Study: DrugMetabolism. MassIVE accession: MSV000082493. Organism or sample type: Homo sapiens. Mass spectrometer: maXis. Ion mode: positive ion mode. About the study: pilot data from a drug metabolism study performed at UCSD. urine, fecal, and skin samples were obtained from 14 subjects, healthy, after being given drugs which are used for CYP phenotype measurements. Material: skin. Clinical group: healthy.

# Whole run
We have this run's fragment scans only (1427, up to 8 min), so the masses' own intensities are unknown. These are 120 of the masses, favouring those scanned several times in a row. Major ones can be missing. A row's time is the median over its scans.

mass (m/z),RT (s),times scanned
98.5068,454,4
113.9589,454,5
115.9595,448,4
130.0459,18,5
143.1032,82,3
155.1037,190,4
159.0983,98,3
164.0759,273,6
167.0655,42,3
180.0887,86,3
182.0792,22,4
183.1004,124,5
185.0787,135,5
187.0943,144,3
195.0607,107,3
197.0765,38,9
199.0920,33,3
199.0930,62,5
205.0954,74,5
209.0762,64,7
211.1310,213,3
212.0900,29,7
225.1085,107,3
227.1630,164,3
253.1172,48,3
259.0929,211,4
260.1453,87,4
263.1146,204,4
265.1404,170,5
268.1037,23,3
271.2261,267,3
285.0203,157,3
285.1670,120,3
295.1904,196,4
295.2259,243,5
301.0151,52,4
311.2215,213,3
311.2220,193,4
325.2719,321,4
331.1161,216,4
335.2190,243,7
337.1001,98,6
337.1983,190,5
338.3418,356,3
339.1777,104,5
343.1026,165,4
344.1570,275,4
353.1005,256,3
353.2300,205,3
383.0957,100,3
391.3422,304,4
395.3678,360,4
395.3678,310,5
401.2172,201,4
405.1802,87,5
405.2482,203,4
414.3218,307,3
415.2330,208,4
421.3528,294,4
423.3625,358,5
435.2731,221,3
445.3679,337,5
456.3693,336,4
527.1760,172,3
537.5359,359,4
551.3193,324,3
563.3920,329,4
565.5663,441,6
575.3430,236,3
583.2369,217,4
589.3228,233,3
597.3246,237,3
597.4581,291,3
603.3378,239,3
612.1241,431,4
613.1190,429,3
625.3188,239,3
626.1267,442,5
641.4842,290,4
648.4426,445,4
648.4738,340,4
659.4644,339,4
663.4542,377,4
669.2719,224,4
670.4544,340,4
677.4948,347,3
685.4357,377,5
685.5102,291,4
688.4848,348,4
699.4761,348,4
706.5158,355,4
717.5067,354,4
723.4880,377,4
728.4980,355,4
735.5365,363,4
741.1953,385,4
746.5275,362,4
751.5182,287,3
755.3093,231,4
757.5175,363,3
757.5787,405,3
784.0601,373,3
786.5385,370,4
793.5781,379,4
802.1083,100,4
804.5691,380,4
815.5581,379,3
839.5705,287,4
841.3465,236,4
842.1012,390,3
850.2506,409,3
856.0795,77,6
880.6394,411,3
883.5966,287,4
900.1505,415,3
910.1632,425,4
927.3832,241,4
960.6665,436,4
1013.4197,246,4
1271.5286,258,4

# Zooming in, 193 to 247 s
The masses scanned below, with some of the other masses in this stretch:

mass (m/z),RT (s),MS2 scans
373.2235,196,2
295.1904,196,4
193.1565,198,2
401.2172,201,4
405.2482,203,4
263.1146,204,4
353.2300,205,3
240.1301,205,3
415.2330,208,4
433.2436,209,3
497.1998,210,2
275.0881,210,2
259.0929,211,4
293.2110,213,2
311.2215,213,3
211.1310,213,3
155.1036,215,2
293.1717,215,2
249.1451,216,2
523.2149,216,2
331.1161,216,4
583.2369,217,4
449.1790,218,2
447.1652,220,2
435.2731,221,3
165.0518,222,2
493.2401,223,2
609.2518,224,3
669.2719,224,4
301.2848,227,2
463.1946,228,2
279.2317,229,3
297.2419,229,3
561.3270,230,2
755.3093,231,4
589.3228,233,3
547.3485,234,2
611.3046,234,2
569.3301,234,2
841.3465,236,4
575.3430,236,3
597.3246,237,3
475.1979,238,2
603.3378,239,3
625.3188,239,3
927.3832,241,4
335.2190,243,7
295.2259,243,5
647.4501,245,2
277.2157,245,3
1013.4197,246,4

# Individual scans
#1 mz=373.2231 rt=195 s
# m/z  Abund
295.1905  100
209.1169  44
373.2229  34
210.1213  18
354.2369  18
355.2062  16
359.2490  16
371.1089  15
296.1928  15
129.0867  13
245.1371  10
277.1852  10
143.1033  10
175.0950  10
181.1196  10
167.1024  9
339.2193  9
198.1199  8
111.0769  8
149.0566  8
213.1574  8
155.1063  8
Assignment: The ion is C19H33O7+. This ion alone may not settle the call. (p = 0.96).
Fragment ions: m/z 155.1063 C9H15O2+; m/z 175.0950 C8H15O4+; m/z 181.1196 C11H17O2+; m/z 209.1169 C12H17O3+; m/z 245.1371 C12H21O5+; m/z 295.1905 C17H27O4+ (C2H6O3 lost); m/z 355.2062 C19H31O6+ (H2O lost); m/z 373.2229 precursor

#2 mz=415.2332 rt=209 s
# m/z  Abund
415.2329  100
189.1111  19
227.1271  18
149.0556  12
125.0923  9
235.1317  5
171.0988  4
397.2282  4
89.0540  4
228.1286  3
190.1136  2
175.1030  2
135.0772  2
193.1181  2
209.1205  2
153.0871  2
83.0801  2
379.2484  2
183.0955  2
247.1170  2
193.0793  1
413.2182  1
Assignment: The ion is C21H35O8+. This ion alone may not settle the call.

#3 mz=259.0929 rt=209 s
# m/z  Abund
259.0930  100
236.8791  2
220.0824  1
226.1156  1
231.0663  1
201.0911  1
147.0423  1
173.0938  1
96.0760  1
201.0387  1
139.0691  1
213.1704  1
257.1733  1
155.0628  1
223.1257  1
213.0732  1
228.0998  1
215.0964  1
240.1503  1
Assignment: Best ion formula, uncertain: C13H16NaO4+. This scan alone may not settle the call.

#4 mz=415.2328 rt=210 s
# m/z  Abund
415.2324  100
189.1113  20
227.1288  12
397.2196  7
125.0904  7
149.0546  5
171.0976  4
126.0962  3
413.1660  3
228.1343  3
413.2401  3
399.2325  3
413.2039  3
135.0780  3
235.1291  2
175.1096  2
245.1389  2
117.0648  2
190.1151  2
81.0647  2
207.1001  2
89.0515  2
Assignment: Best ion formula, uncertain: C21H35O8+.
Fragment ions: m/z 175.1096 C12H15O+; m/z 189.1113 C9H17O4+; m/z 207.1001 C12H15O3+; m/z 227.1288 C12H19O4+; m/z 245.1389 C12H21O5+; m/z 397.2196 C21H33O7+ (H2O lost); m/z 415.2324 precursor

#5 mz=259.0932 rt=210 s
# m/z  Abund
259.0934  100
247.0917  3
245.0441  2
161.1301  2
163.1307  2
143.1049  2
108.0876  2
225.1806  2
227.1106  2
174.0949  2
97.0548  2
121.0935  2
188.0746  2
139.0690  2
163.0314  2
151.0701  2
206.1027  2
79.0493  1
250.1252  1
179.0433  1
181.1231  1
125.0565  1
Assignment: Best ion formula, uncertain: C13H16NaO4+. This scan alone may not settle the call.

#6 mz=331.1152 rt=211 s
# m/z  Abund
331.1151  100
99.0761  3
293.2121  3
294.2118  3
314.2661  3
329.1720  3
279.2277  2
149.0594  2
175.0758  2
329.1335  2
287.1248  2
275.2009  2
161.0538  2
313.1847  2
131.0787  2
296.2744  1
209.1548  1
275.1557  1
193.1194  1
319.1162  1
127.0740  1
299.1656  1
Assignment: Best ion formula, uncertain: C18H19O6+. This scan alone may not settle the call.

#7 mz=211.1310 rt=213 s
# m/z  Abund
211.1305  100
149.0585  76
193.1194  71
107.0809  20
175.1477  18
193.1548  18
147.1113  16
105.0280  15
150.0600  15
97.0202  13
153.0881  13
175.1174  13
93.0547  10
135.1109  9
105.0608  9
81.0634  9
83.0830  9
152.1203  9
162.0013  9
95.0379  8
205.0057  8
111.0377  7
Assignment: The ion is C12H19O3+. This scan alone may not settle the call.

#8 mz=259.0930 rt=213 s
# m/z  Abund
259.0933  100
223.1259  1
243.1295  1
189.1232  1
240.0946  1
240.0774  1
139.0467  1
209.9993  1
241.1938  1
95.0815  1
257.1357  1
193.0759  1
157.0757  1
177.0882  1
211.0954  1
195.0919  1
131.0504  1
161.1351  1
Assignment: Best ion formula, uncertain: C13H16NaO4+. This scan alone may not settle the call.

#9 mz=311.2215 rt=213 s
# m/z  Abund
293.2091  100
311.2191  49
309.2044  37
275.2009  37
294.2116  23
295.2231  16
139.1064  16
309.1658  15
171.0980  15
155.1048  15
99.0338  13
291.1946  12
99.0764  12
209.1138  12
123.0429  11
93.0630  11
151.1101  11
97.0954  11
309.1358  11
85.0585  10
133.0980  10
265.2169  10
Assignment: Best ion formula, uncertain: C18H31O4+.

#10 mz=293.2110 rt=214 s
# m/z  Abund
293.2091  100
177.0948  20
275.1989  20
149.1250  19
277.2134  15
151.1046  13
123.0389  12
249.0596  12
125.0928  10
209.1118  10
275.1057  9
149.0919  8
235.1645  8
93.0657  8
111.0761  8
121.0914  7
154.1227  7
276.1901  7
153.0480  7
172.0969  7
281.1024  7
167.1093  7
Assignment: Best ion formula, uncertain: C18H29O3+. This scan alone may not settle the call.

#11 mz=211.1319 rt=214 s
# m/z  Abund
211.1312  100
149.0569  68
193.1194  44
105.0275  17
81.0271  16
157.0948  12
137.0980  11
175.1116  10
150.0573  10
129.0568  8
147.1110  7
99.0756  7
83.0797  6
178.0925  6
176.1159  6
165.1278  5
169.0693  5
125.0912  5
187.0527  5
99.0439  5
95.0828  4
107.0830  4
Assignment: Best ion formula, uncertain: C12H19O3+.

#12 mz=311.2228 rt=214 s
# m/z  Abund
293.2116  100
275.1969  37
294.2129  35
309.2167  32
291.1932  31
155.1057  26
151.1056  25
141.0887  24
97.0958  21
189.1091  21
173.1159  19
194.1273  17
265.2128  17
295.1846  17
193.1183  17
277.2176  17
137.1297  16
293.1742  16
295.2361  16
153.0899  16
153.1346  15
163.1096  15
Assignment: Best ion formula, uncertain: C18H31O4+. Some main peaks are unassigned, so the spectrum may be mixed.

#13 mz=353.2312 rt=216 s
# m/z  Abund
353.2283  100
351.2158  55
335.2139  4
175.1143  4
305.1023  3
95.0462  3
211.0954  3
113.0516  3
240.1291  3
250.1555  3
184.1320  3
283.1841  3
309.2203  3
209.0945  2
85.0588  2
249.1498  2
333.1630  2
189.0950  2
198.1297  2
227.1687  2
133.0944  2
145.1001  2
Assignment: Best ion formula, uncertain: C20H33O5+. This ion alone may not settle the call.

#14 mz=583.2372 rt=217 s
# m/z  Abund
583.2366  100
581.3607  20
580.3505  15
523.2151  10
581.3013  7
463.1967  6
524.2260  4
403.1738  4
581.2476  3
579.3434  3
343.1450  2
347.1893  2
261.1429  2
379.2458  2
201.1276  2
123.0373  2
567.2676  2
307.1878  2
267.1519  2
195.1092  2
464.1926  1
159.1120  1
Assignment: Best ion formula, uncertain: C26H40NaO13+. This scan alone may not settle the call.

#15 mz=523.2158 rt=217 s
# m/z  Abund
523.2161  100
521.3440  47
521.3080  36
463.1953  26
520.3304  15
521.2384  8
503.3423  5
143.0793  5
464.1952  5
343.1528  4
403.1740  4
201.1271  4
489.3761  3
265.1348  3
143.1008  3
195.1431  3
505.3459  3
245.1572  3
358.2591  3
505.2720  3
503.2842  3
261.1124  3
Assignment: Best ion formula, uncertain: C24H36NaO11+. This scan alone may not settle the call.

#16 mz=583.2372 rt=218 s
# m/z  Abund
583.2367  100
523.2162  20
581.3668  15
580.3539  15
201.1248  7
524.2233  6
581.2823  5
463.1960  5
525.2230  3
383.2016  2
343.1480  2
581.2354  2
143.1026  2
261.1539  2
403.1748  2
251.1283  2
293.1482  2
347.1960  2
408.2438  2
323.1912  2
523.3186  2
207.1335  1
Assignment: Best ion formula, uncertain: C26H40NaO13+. This scan alone may not settle the call. (p = 0.77).
Fragment ions: m/z 207.1335 C11H20NaO2+; m/z 251.1283 C14H19O4+; m/z 293.1482 C18H22NaO2+; m/z 343.1480 C18H24NaO5+; m/z 347.1960 C24H27O2+; m/z 403.1748 C20H28NaO7+; m/z 525.2230 C24H38NaO11+ (C2H2O2 lost); m/z 583.2367 precursor

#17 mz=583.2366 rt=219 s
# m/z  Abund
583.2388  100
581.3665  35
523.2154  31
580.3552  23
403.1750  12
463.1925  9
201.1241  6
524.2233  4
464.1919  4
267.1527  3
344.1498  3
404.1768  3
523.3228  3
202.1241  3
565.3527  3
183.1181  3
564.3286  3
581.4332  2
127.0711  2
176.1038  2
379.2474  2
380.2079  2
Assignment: Best ion formula, uncertain: C26H40NaO13+. This scan alone may not settle the call. (p = 0.77).
Fragment ions: m/z 127.0711 C5H12NaO2+; m/z 201.1241 C12H18NaO+; m/z 267.1527 C13H24NaO4+; m/z 403.1750 C20H28NaO7+; m/z 583.2388 precursor

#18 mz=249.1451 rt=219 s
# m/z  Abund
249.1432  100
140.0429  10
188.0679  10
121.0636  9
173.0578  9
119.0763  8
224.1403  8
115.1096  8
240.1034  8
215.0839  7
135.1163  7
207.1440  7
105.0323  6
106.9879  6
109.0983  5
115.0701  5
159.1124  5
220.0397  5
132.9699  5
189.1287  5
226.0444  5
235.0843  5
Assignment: Best ion formula, uncertain: C13H22NaO3+. This ion alone may not settle the call.

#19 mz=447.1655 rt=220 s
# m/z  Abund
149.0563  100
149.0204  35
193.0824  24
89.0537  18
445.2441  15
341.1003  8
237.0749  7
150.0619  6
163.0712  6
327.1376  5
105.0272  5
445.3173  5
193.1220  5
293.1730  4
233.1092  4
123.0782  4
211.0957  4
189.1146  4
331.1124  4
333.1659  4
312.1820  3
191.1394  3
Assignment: Best ion formula, uncertain: C23H27O9+. This scan alone may not settle the call. Some main peaks are unassigned, so the spectrum may be mixed.

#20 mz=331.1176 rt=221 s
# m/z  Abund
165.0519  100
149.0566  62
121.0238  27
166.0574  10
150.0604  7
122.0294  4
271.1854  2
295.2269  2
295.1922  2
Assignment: The ion is C18H19O6+. This scan alone may not settle the call. Some main peaks are unassigned, so the spectrum may be mixed.

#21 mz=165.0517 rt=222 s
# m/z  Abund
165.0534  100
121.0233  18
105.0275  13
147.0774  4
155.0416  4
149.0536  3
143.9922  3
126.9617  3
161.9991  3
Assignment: Best ion formula, uncertain: C7H10NaO3+. This scan alone may not settle the call.

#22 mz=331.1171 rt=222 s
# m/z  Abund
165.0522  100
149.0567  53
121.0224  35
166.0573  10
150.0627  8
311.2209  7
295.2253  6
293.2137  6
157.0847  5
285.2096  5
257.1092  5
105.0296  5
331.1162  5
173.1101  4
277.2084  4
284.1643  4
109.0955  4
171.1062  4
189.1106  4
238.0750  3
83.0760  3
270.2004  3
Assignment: Ion C18H19O6+, likely [M+H]+ of C18H18O6; structure open. (p = 0.91). Likely class: Benzene and substituted derivatives. This scan alone may not settle the call.
Candidates for C18H18O6 [M+H]+, with the chance of each: O=C(OCCOCCOC(=O)c1ccc(O)cc1)c1ccccc1 (in silico): 0.07; O=C(OCCOCCOC(=O)c1ccccc1O)c1ccccc1 (in silico): 0.04; not listed: 0.89
Fragment ions: m/z 157.0847 C8H13O3+; m/z 165.0522 C9H9O3+; m/z 331.1162 precursor

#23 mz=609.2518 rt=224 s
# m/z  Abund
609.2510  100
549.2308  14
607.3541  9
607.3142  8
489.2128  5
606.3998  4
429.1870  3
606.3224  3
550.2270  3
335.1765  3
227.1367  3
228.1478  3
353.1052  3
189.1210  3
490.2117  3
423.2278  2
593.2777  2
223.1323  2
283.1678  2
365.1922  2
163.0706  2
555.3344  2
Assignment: Best ion formula, uncertain: C28H42NaO13+.

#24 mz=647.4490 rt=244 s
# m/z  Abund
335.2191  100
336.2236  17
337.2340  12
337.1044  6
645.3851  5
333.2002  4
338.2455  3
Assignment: The ion is C36H64NaO8+. (p = 0.98)

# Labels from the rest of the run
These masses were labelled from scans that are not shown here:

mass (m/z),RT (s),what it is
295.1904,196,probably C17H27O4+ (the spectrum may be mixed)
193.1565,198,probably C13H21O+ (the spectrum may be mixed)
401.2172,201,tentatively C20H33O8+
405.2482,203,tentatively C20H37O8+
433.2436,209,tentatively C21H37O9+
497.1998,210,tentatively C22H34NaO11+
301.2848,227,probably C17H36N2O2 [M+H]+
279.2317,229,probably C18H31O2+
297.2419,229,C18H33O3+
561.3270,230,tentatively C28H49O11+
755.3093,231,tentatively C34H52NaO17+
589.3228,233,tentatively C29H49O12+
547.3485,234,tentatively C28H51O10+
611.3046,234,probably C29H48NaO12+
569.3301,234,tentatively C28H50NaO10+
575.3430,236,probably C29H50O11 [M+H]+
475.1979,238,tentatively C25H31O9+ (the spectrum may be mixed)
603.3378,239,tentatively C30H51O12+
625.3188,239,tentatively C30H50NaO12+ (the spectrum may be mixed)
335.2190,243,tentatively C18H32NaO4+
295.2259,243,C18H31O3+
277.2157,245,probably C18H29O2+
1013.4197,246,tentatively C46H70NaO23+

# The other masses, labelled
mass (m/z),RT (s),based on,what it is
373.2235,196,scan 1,probably C19H33O7+
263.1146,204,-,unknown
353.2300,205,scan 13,tentatively C20H33O5+
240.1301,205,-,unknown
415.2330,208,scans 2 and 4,probably C21H35O8+
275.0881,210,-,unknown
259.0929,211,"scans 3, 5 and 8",tentatively C13H16NaO4+
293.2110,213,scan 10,tentatively C18H29O3+
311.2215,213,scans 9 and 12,tentatively C18H31O4+
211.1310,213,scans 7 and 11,probably C12H19O3+
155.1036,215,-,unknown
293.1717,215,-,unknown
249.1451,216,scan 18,tentatively C13H22NaO3+
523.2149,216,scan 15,tentatively C24H36NaO11+
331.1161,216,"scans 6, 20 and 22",probably C18H18O6 [M+H]+
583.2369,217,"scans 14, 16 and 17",tentatively C26H40NaO13+
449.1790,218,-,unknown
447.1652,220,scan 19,tentatively C23H27O9+ (the spectrum may be mixed)
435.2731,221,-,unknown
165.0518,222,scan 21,tentatively C7H10NaO3+
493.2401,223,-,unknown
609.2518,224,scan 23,tentatively C28H42NaO13+
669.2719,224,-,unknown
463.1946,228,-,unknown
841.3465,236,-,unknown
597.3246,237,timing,probably [M+Na]+ of the molecule that gives 575.3430 (C29H50O11)
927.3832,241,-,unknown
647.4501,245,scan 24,C36H64NaO8+

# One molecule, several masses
- At 236 s, 2 masses probably come from one molecule, C29H50O11: 575.3430 [M+H]+ and 597.3246 [M+Na]+.